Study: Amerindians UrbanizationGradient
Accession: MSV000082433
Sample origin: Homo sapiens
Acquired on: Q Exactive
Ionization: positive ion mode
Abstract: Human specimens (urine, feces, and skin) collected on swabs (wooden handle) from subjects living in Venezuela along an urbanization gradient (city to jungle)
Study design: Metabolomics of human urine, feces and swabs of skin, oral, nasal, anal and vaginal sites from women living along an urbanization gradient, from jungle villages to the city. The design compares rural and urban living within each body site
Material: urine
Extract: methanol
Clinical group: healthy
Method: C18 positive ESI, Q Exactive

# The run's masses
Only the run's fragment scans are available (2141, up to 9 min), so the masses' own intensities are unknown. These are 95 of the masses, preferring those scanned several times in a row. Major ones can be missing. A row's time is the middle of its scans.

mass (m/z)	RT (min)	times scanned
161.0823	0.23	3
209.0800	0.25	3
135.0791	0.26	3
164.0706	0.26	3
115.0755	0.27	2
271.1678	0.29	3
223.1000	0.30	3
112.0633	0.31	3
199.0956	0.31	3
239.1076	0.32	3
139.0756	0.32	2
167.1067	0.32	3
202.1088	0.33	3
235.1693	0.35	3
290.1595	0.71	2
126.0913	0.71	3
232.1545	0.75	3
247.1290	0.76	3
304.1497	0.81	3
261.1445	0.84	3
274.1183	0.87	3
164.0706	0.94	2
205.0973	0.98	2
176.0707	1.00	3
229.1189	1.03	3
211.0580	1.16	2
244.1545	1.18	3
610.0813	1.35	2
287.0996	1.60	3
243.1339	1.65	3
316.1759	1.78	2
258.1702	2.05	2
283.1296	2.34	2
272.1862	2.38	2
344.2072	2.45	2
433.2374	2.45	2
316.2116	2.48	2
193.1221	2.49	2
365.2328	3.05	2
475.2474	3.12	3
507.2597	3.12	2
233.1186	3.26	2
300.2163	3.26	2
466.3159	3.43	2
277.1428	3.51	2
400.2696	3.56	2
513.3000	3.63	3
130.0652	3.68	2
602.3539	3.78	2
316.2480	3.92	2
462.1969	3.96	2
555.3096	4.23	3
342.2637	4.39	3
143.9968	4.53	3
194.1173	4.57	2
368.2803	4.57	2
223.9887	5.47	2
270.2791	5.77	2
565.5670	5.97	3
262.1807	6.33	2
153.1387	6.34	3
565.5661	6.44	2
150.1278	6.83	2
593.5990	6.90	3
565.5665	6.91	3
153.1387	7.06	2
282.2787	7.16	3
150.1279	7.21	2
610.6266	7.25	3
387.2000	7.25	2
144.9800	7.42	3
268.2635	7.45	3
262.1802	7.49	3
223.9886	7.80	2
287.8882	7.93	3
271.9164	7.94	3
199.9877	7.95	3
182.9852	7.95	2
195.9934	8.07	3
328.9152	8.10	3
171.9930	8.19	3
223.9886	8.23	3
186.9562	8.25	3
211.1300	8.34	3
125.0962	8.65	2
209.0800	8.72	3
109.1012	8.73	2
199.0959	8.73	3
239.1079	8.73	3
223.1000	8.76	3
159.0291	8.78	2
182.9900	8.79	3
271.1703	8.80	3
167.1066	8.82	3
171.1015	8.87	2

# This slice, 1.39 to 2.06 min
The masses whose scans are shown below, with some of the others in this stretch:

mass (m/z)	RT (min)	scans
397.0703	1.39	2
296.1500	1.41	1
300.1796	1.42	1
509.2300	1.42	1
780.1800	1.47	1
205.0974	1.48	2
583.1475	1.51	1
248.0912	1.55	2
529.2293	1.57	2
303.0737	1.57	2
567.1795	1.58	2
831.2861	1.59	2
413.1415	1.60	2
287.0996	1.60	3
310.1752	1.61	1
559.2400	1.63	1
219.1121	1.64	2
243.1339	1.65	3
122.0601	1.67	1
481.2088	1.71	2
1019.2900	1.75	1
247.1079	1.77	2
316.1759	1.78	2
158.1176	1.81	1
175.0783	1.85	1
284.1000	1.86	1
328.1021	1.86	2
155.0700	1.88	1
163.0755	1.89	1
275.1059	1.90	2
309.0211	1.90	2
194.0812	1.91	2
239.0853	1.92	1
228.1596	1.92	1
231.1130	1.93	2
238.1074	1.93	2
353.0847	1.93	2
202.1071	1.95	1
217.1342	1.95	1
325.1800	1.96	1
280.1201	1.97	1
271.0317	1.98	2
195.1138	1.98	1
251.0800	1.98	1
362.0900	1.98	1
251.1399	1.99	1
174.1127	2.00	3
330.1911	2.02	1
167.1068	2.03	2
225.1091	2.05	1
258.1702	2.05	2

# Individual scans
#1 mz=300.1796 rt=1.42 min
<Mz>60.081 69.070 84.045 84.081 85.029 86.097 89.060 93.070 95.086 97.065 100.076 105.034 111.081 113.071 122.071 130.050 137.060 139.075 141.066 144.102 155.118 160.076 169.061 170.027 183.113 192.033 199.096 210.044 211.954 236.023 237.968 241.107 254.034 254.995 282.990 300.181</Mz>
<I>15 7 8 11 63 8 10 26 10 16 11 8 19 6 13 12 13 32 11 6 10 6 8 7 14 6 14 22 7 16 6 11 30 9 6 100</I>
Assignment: Level 3: CAR 8:2;O | C15H25NO5 | [M+H]+. Only the carbons, unsaturation and extra oxygens of the chain are known.
Fragment ions:
  m/z 60.081 C3H10N+
  m/z 69.070 C5H9+
  m/z 84.045 C4H6NO+
  m/z 84.081 C5H10N+
  m/z 85.029 C4H5O2+
  m/z 86.097 C5H12N+
  m/z 89.060 C4H9O2+
  m/z 93.070 C7H9+
  m/z 95.086 C7H11+
  m/z 97.065 C6H9O+
  m/z 100.076 C5H10NO+
  m/z 105.034 C7H5O+
  m/z 111.081 C7H11O+
  m/z 130.050 C5H8NO3+
  m/z 137.060 C8H9O2+
  m/z 139.075 C8H11O2+
  m/z 144.102 C7H14NO2+
  m/z 160.076 C10H10NO+
  m/z 199.096 C10H15O4+
  m/z 241.107 C12H17O5+ loss of C3H9N
  m/z 300.181 C15H26NO5+ precursor

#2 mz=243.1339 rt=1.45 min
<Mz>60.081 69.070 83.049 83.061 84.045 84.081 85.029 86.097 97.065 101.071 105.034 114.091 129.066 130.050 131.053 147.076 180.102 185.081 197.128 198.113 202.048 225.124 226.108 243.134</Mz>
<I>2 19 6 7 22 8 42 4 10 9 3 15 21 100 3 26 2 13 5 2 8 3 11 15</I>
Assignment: Ion C11H19N2O4+, likely [M+H]+ of C11H18N2O4; structure open. Confidence 0.72. Likely class: Carboxylic acids and derivatives.
Fragment ions:
  m/z 69.070 C5H9+
  m/z 83.049 C5H7O+
  m/z 83.061 C4H7N2+
  m/z 84.045 C4H6NO+
  m/z 84.081 C5H10N+
  m/z 85.029 C4H5O2+
  m/z 97.065 C6H9O+
  m/z 101.071 C4H9N2O+
  m/z 114.091 C6H12NO+
  m/z 129.066 C5H9N2O2+
  m/z 130.050 C5H8NO3+
  m/z 147.076 C5H11N2O3+ loss of C6H8O
  m/z 185.081 C9H13O4+ loss of C2H6N2
  m/z 197.128 C10H17N2O2+ loss of CH2O2
  m/z 226.108 C11H16NO4+ loss of NH3
  m/z 243.134 C11H19N2O4+ precursor

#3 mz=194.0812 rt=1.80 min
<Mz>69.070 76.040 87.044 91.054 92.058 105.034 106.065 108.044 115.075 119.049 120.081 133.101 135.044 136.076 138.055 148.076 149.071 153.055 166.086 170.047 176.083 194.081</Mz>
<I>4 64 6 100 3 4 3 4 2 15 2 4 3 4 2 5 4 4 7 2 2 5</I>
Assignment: [M+H]+ of C10H11NO3, probably Phenylacetylglycine, O=C(O)CNC(=O)Cc1ccccc1. Confidence 0.88. Likely class: Carboxylic acids and derivatives.
Ranked candidates for C10H11NO3 [M+H]+:
  Phenylacetylglycine, O=C(O)CNC(=O)Cc1ccccc1, p=88%
  something else, p=12%
Fragment ions:
  m/z 69.070 C5H9+
  m/z 76.040 C2H6NO2+
  m/z 87.044 C4H7O2+
  m/z 91.054 C7H7+ benzyl/tropylium
  m/z 105.034 C7H5O+ loss of C3H7NO2
  m/z 108.044 C6H6NO+ loss of C4H6O2
  m/z 119.049 C8H7O+ from *C(=O)Cc1ccccc1
  m/z 148.076 C9H10NO+ loss of CH2O2
  m/z 166.086 C9H12NO2+ loss of CO
  m/z 194.081 C10H12NO3+ precursor

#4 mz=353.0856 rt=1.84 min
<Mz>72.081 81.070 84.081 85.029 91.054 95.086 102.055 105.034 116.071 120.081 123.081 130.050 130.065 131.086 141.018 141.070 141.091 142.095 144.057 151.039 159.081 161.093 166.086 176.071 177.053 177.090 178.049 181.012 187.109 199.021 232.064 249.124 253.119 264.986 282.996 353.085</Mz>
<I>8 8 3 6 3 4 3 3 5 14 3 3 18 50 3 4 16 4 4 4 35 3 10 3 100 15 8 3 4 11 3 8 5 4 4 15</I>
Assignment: Ion formula probably C12H21N2O6S2+. This spectrum alone may not be enough to confirm it. Confidence 0.57.
Fragment ions:
  m/z 72.081 C4H10N+
  m/z 81.070 C6H9+
  m/z 85.029 C4H5O2+
  m/z 116.071 C5H10NO2+
  m/z 120.081 C8H10N+
  m/z 130.065 C9H8N+
  m/z 131.086 C10H11+
  m/z 141.091 C8H13O2+
  m/z 159.081 C11H11O+
  m/z 166.086 C9H12NO2+
  m/z 199.021 C4H11N2O3S2+
  m/z 253.119 C12H17N2O4+
  m/z 353.085 C12H21N2O6S2+ precursor

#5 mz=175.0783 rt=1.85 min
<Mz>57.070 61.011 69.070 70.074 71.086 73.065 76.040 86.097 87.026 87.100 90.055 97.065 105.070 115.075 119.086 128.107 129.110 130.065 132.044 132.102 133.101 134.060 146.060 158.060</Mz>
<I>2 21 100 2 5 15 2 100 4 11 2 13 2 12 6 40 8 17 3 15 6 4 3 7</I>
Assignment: Small ions: 73.065 C4H9O+, 69.070 C5H9+.

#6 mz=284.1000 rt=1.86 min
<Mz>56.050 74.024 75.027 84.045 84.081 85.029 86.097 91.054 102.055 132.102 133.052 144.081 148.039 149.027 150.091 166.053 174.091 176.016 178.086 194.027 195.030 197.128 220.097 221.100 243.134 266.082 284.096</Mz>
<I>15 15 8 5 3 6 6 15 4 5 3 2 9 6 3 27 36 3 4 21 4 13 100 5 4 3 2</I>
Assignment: Small ions: 91.054 C7H7+, 86.097 C5H12N+, 85.029 C4H5O2+, 74.024 C2H4NO2+, 56.050 C3H6N+.

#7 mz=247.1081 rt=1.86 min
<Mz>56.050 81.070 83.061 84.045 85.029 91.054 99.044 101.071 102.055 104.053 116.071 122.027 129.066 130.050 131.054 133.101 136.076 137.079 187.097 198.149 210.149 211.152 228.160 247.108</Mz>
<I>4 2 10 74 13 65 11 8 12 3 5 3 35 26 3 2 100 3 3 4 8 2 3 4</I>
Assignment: [M+H-H2O]+ of C13H16N2O4, probably Phenylacetylglutamine, NC(=O)CCC(NC(=O)Cc1ccccc1)C(=O)O. Confidence 0.89. Likely class: Carboxylic acids and derivatives.
Ranked candidates:
  Phenylacetylglutamine, NC(=O)CCC(NC(=O)Cc1ccccc1)C(=O)O as [M+H-H2O]+, p=89%
  Antineoplaston A10, O=C1CCC(NC(=O)Cc2ccccc2)C(=O)N1 as [M+H]+, p=7%
  something else, p=4%
Fragment ions:
  m/z 83.061 C4H7N2+
  m/z 84.045 C4H6NO+
  m/z 85.029 C4H5O2+
  m/z 91.054 C7H7+ benzyl/tropylium
  m/z 99.044 C5H7O2+
  m/z 101.071 C4H9N2O+
  m/z 102.055 C4H8NO2+
  m/z 116.071 C5H10NO2+
  m/z 129.066 C5H9N2O2+
  m/z 130.050 C5H8NO3+ from *C(CCC(N)=O)C(=O)O
  m/z 136.076 C8H10NO+ from *NC(=O)Cc1ccccc1
  m/z 247.108 C13H15N2O3+ precursor

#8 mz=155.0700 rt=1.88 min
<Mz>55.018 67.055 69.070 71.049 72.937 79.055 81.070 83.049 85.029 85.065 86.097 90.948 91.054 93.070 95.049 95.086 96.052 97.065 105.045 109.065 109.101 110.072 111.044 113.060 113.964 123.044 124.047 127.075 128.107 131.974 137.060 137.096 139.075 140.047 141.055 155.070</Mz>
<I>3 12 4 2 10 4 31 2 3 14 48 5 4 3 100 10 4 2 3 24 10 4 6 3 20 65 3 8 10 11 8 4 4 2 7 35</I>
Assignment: Neutral losses: CH4O to 123.044, CH2O2 to 109.065, C2H4O2 to 95.049, C2H2O3 to 81.070. Small ions: 95.086 C7H11+, 85.065 C5H9O+, 81.070 C6H9+, 67.055 C5H7+.

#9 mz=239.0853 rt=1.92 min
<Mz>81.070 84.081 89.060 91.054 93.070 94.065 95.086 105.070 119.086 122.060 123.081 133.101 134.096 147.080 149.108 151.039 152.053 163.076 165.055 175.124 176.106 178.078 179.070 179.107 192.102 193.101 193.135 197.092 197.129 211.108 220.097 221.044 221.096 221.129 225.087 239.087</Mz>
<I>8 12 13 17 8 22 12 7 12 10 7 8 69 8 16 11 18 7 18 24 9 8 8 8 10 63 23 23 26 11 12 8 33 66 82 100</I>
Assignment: Small ions: 149.108 C9H13N2+, 134.096 C9H12N+, 133.101 C10H13+, 119.086 C9H11+, 105.070 C8H9+, 95.086 C7H11+, 94.065 C6H8N+, 93.070 C7H9+, 91.054 C7H7+, 84.081 C5H10N+, 81.070 C6H9+. Often a marker: 91.054 (benzyl or tropylium); isomers are possible.

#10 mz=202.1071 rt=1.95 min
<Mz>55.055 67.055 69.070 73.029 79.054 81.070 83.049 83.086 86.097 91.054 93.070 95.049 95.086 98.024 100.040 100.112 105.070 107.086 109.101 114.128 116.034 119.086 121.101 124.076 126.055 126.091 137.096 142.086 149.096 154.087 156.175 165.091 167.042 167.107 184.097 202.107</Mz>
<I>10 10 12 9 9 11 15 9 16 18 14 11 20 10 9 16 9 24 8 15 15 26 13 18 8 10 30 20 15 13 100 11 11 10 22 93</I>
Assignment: Ion formula C9H16NO4+; adduct and structure open. A better scan would help confirm this. Confidence 0.98.
Ranked candidates for C9H17NO5 [M+H-H2O]+:
  pantothenic acid, CC(C)(CO)C(O)C(=O)NCCC(=O)O, p=14%
  something else, p=86%
Fragment ions:
  m/z 55.055 C4H7+
  m/z 67.055 C5H7+
  m/z 69.070 C5H9+
  m/z 73.029 C3H5O2+
  m/z 79.054 C6H7+
  m/z 81.070 C6H9+
  m/z 83.049 C5H7O+
  m/z 83.086 C6H11+
  m/z 86.097 C5H12N+
  m/z 91.054 C7H7+
  m/z 93.070 C7H9+
  m/z 95.049 C6H7O+
  m/z 95.086 C7H11+
  m/z 98.024 C4H4NO2+
  m/z 100.040 C4H6NO2+
  m/z 100.112 C6H14N+
  m/z 105.070 C8H9+
  m/z 107.086 C8H11+ loss of CH5NO4
  m/z 109.101 C8H13+ loss of CH3NO4
  m/z 114.128 C7H16N+ loss of C2O4
  m/z 116.034 C4H6NO3+ loss of C5H10O
  m/z 124.076 C7H10NO+ loss of C2H6O3
  m/z 126.055 C6H8NO2+ loss of C3H8O2
  m/z 126.091 C7H12NO+ loss of C2H4O3
  m/z 142.086 C7H12NO2+ loss of C2H4O2
  m/z 154.087 C8H12NO2+ loss of CH4O2
  m/z 184.097 C9H14NO3+ loss of H2O
  m/z 202.107 C9H16NO4+ precursor

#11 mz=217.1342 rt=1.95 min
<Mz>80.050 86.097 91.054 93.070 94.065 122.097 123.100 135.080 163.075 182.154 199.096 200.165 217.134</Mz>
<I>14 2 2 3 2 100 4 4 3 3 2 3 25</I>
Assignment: Ion C13H17N2O+, likely [M+H]+ of C13H16N2O; structure open. Confidence 0.81.
Fragment ions:
  m/z 80.050 C5H6N+
  m/z 122.097 C8H12N+ loss of C5H5NO
  m/z 217.134 C13H17N2O+ precursor

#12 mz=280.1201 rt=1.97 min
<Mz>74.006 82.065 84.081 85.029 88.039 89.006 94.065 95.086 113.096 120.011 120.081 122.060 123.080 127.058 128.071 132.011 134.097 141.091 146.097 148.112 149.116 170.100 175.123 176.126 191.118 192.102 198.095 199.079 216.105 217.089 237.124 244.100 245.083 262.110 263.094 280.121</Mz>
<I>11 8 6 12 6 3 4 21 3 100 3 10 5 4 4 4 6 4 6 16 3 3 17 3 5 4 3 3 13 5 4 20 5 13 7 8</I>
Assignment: Ion C11H22NO5S+, likely [M+H]+ of C11H21NO5S; structure open. Confidence 0.75.
Ranked candidates for C11H21NO5S [M+H]+:
  CCCCCC(O)C(SCC(N)C(=O)O)C(=O)O (in silico), p=15%
  something else, p=85%
Fragment ions:
  m/z 74.006 C2H4NS+
  m/z 82.065 C5H8N+
  m/z 84.081 C5H10N+
  m/z 85.029 C4H5O2+
  m/z 88.039 C3H6NO2+
  m/z 95.086 C7H11+
  m/z 120.011 C3H6NO2S+
  m/z 122.060 C7H8NO+
  m/z 123.080 C8H11O+
  m/z 127.058 C7H11S+
  m/z 128.071 C6H10NO2+
  m/z 134.097 C9H12N+
  m/z 146.097 C10H12N+
  m/z 148.112 C10H14N+
  m/z 192.102 C11H14NO2+
  m/z 216.105 C10H18NO2S+ loss of CH2O2 + H2O
  m/z 217.089 C10H17O3S+ loss of CH5NO2
  m/z 244.100 C11H18NO3S+ loss of 2 H2O
  m/z 262.110 C11H20NO4S+ loss of H2O
  m/z 263.094 C11H19O5S+ loss of NH3
  m/z 280.121 C11H22NO5S+ precursor

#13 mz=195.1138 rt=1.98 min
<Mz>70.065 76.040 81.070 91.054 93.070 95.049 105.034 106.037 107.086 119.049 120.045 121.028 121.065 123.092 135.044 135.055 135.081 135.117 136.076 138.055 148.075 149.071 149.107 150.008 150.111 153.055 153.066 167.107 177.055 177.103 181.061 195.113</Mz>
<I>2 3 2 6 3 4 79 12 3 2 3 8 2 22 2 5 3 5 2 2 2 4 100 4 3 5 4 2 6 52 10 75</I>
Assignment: Ion C10H15N2O2+, likely [M+H]+ of C10H14N2O2; structure open. Confidence 0.85.
Fragment ions:
  m/z 91.054 C7H7+
  m/z 95.049 C6H7O+
  m/z 105.034 C7H5O+ loss of C3H10N2O
  m/z 121.028 C7H5O2+ loss of C3H10N2
  m/z 123.092 C7H11N2+ loss of C3H4O2
  m/z 135.055 C7H7N2O+ loss of C3H8O
  m/z 149.107 C9H13N2+ loss of CH2O2
  m/z 153.066 C7H9N2O2+ loss of C3H6
  m/z 177.103 C10H13N2O+ loss of H2O
  m/z 195.113 C10H15N2O2+ precursor

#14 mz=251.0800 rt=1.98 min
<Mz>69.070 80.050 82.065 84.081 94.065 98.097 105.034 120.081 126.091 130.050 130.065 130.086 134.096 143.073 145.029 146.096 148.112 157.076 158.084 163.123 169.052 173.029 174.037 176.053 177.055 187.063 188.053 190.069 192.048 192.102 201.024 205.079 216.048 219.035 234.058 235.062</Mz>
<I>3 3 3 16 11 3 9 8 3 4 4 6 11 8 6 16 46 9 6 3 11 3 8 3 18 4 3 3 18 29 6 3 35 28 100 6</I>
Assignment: Small ions: 157.076 C10H9N2+, 120.081 C8H10N+, 94.065 C6H8N+, 84.081 C5H10N+. Often a marker: 84.081 (lysine or pipecolate immonium); isomers are possible.

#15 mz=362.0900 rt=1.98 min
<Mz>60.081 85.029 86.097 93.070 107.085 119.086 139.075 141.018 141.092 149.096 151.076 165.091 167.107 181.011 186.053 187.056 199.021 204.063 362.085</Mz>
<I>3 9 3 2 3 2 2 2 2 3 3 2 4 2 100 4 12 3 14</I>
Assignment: Candidate ion formulas, none certain: C14H20NO8S+, score 0.55. Top candidate: [M+H]+ of C14H19NO8S. Assuming C14H20NO8S+: fragment formulas: 199.021 C12H7OS+, 85.029 C4H5O2+.

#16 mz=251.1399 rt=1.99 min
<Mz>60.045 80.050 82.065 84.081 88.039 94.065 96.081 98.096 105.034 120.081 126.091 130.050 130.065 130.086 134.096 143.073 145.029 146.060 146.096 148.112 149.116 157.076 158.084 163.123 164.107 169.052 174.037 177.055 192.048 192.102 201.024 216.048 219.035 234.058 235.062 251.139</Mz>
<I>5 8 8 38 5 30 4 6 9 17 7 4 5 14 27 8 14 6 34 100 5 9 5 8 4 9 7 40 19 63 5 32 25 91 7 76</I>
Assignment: Ion formula probably C13H19N2O3+. Confidence 0.61.
Fragment ions:
  m/z 60.045 C2H6NO+
  m/z 80.050 C5H6N+
  m/z 82.065 C5H8N+
  m/z 84.081 C5H10N+
  m/z 88.039 C3H6NO2+
  m/z 94.065 C6H8N+
  m/z 96.081 C6H10N+
  m/z 98.096 C6H12N+
  m/z 105.034 C7H5O+
  m/z 120.081 C8H10N+
  m/z 126.091 C7H12NO+
  m/z 130.050 C5H8NO3+
  m/z 130.065 C9H8N+
  m/z 130.086 C6H12NO2+
  m/z 134.096 C9H12N+
  m/z 146.060 C9H8NO+
  m/z 146.096 C10H12N+
  m/z 148.112 C10H14N+
  m/z 157.076 C10H9N2+
  m/z 163.123 C10H15N2+ loss of C3H4O3
  m/z 164.107 C10H14NO+ loss of C3H5NO2
  m/z 177.055 C10H9O3+ loss of C3H10N2
  m/z 192.102 C11H14NO2+ loss of C2H5NO
  m/z 251.139 C13H19N2O3+ precursor

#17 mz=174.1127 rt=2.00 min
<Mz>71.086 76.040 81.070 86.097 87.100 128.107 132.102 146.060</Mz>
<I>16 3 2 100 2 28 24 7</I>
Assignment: [M+H]+ of C8H15NO3; a weak lead is N-acetyl-l-leucine, CC(=O)NC(CC(C)C)C(=O)O or something close to it. Confidence 0.62. Likely class: Carboxylic acids and derivatives.
Fragment ions:
  m/z 71.086 C5H11+
  m/z 86.097 C5H12N+ loss of C3H4O3
  m/z 128.107 C7H14NO+ loss of CH2O2
  m/z 132.102 C6H14NO2+ loss of C2H2O

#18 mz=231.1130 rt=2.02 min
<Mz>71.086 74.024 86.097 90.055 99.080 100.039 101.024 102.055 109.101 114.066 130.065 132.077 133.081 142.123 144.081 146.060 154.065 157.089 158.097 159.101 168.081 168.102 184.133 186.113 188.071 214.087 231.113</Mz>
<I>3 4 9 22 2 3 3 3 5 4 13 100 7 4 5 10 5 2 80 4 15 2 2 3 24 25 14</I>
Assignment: Ion formula C13H15N2O2+; adduct and structure open. Confidence 1.00.
Fragment ions:
  m/z 74.024 C2H4NO2+
  m/z 90.055 C3H8NO2+
  m/z 130.065 C9H8N+
  m/z 144.081 C10H10N+ loss of C3H5NO2
  m/z 146.060 C9H8NO+ loss of C4H7NO
  m/z 154.065 C11H8N+ loss of C2H7NO2
  m/z 158.097 C11H12N+ loss of C2H3NO2
  m/z 168.081 C12H10N+ loss of CH5NO2
  m/z 188.071 C11H10NO2+ loss of C2H5N
  m/z 214.087 C13H12NO2+ loss of NH3
  m/z 231.113 C13H15N2O2+ precursor

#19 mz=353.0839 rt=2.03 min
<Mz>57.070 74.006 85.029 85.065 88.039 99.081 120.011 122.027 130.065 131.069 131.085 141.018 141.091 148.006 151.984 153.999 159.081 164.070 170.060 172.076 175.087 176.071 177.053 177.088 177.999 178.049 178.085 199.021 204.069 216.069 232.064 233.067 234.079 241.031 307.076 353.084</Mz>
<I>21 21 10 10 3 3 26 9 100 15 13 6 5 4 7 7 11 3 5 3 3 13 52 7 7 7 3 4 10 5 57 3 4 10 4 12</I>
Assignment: Ion formula C14H18NaO9+; adduct and structure open. This ion alone may not settle the call. Some main peaks are unassigned, so the spectrum may be mixed.

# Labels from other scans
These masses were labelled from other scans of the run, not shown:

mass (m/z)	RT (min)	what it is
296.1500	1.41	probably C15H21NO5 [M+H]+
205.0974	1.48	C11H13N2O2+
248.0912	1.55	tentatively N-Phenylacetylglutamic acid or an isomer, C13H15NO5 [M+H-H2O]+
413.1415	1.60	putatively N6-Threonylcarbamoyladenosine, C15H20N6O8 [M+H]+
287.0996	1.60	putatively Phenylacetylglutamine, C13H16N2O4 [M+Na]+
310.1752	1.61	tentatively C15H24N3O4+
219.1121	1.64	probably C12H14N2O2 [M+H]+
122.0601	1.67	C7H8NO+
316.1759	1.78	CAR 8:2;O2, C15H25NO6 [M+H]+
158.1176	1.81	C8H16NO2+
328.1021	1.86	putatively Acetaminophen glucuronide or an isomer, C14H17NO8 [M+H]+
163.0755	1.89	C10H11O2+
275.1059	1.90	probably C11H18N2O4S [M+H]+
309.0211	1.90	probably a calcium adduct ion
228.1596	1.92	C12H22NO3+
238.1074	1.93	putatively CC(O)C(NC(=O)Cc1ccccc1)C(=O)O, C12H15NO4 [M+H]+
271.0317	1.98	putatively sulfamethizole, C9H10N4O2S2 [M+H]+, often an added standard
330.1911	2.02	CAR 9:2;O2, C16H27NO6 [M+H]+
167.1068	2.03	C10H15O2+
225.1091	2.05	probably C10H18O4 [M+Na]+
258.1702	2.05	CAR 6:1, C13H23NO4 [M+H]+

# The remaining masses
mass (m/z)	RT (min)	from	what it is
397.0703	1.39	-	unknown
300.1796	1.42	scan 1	CAR 8:2;O, C15H25NO5 [M+H]+
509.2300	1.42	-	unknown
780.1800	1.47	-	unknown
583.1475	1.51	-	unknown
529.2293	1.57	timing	probably [2M+H]+ of the molecule that gives 287.0996 (putatively Phenylacetylglutamine)
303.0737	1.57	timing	probably [M+K]+ of the molecule that gives 287.0996 (putatively Phenylacetylglutamine)
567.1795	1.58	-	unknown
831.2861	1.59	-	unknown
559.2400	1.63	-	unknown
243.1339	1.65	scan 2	probably C11H18N2O4 [M+H]+
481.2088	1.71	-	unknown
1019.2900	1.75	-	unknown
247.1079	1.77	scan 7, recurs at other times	likely Phenylacetylglutamine, C13H16N2O4 [M+H-H2O]+ (perhaps background, or a peak's tail)
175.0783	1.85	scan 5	unknown
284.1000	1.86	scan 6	unknown
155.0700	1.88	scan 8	unknown
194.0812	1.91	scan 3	likely Phenylacetylglycine, C10H11NO3 [M+H]+
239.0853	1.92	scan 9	unknown
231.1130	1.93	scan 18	C13H15N2O2+
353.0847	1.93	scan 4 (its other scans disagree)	tentatively C12H21N2O6S2+
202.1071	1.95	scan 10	probably C9H16NO4+
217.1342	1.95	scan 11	probably C13H16N2O [M+H]+
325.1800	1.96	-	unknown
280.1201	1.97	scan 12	probably C11H21NO5S [M+H]+
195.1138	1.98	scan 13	probably C10H14N2O2 [M+H]+
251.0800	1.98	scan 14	unknown
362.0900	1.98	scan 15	unknown
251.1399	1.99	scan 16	tentatively C13H19N2O3+
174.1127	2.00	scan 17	tentatively N-acetyl-l-leucine or an isomer, C8H15NO3 [M+H]+

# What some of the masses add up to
- At 1.60 min, 3 masses probably come from one molecule, putatively Phenylacetylglutamine (C13H16N2O4): 287.0996 [M+Na]+, 303.0737 [M+K]+ and 529.2293 [2M+H]+.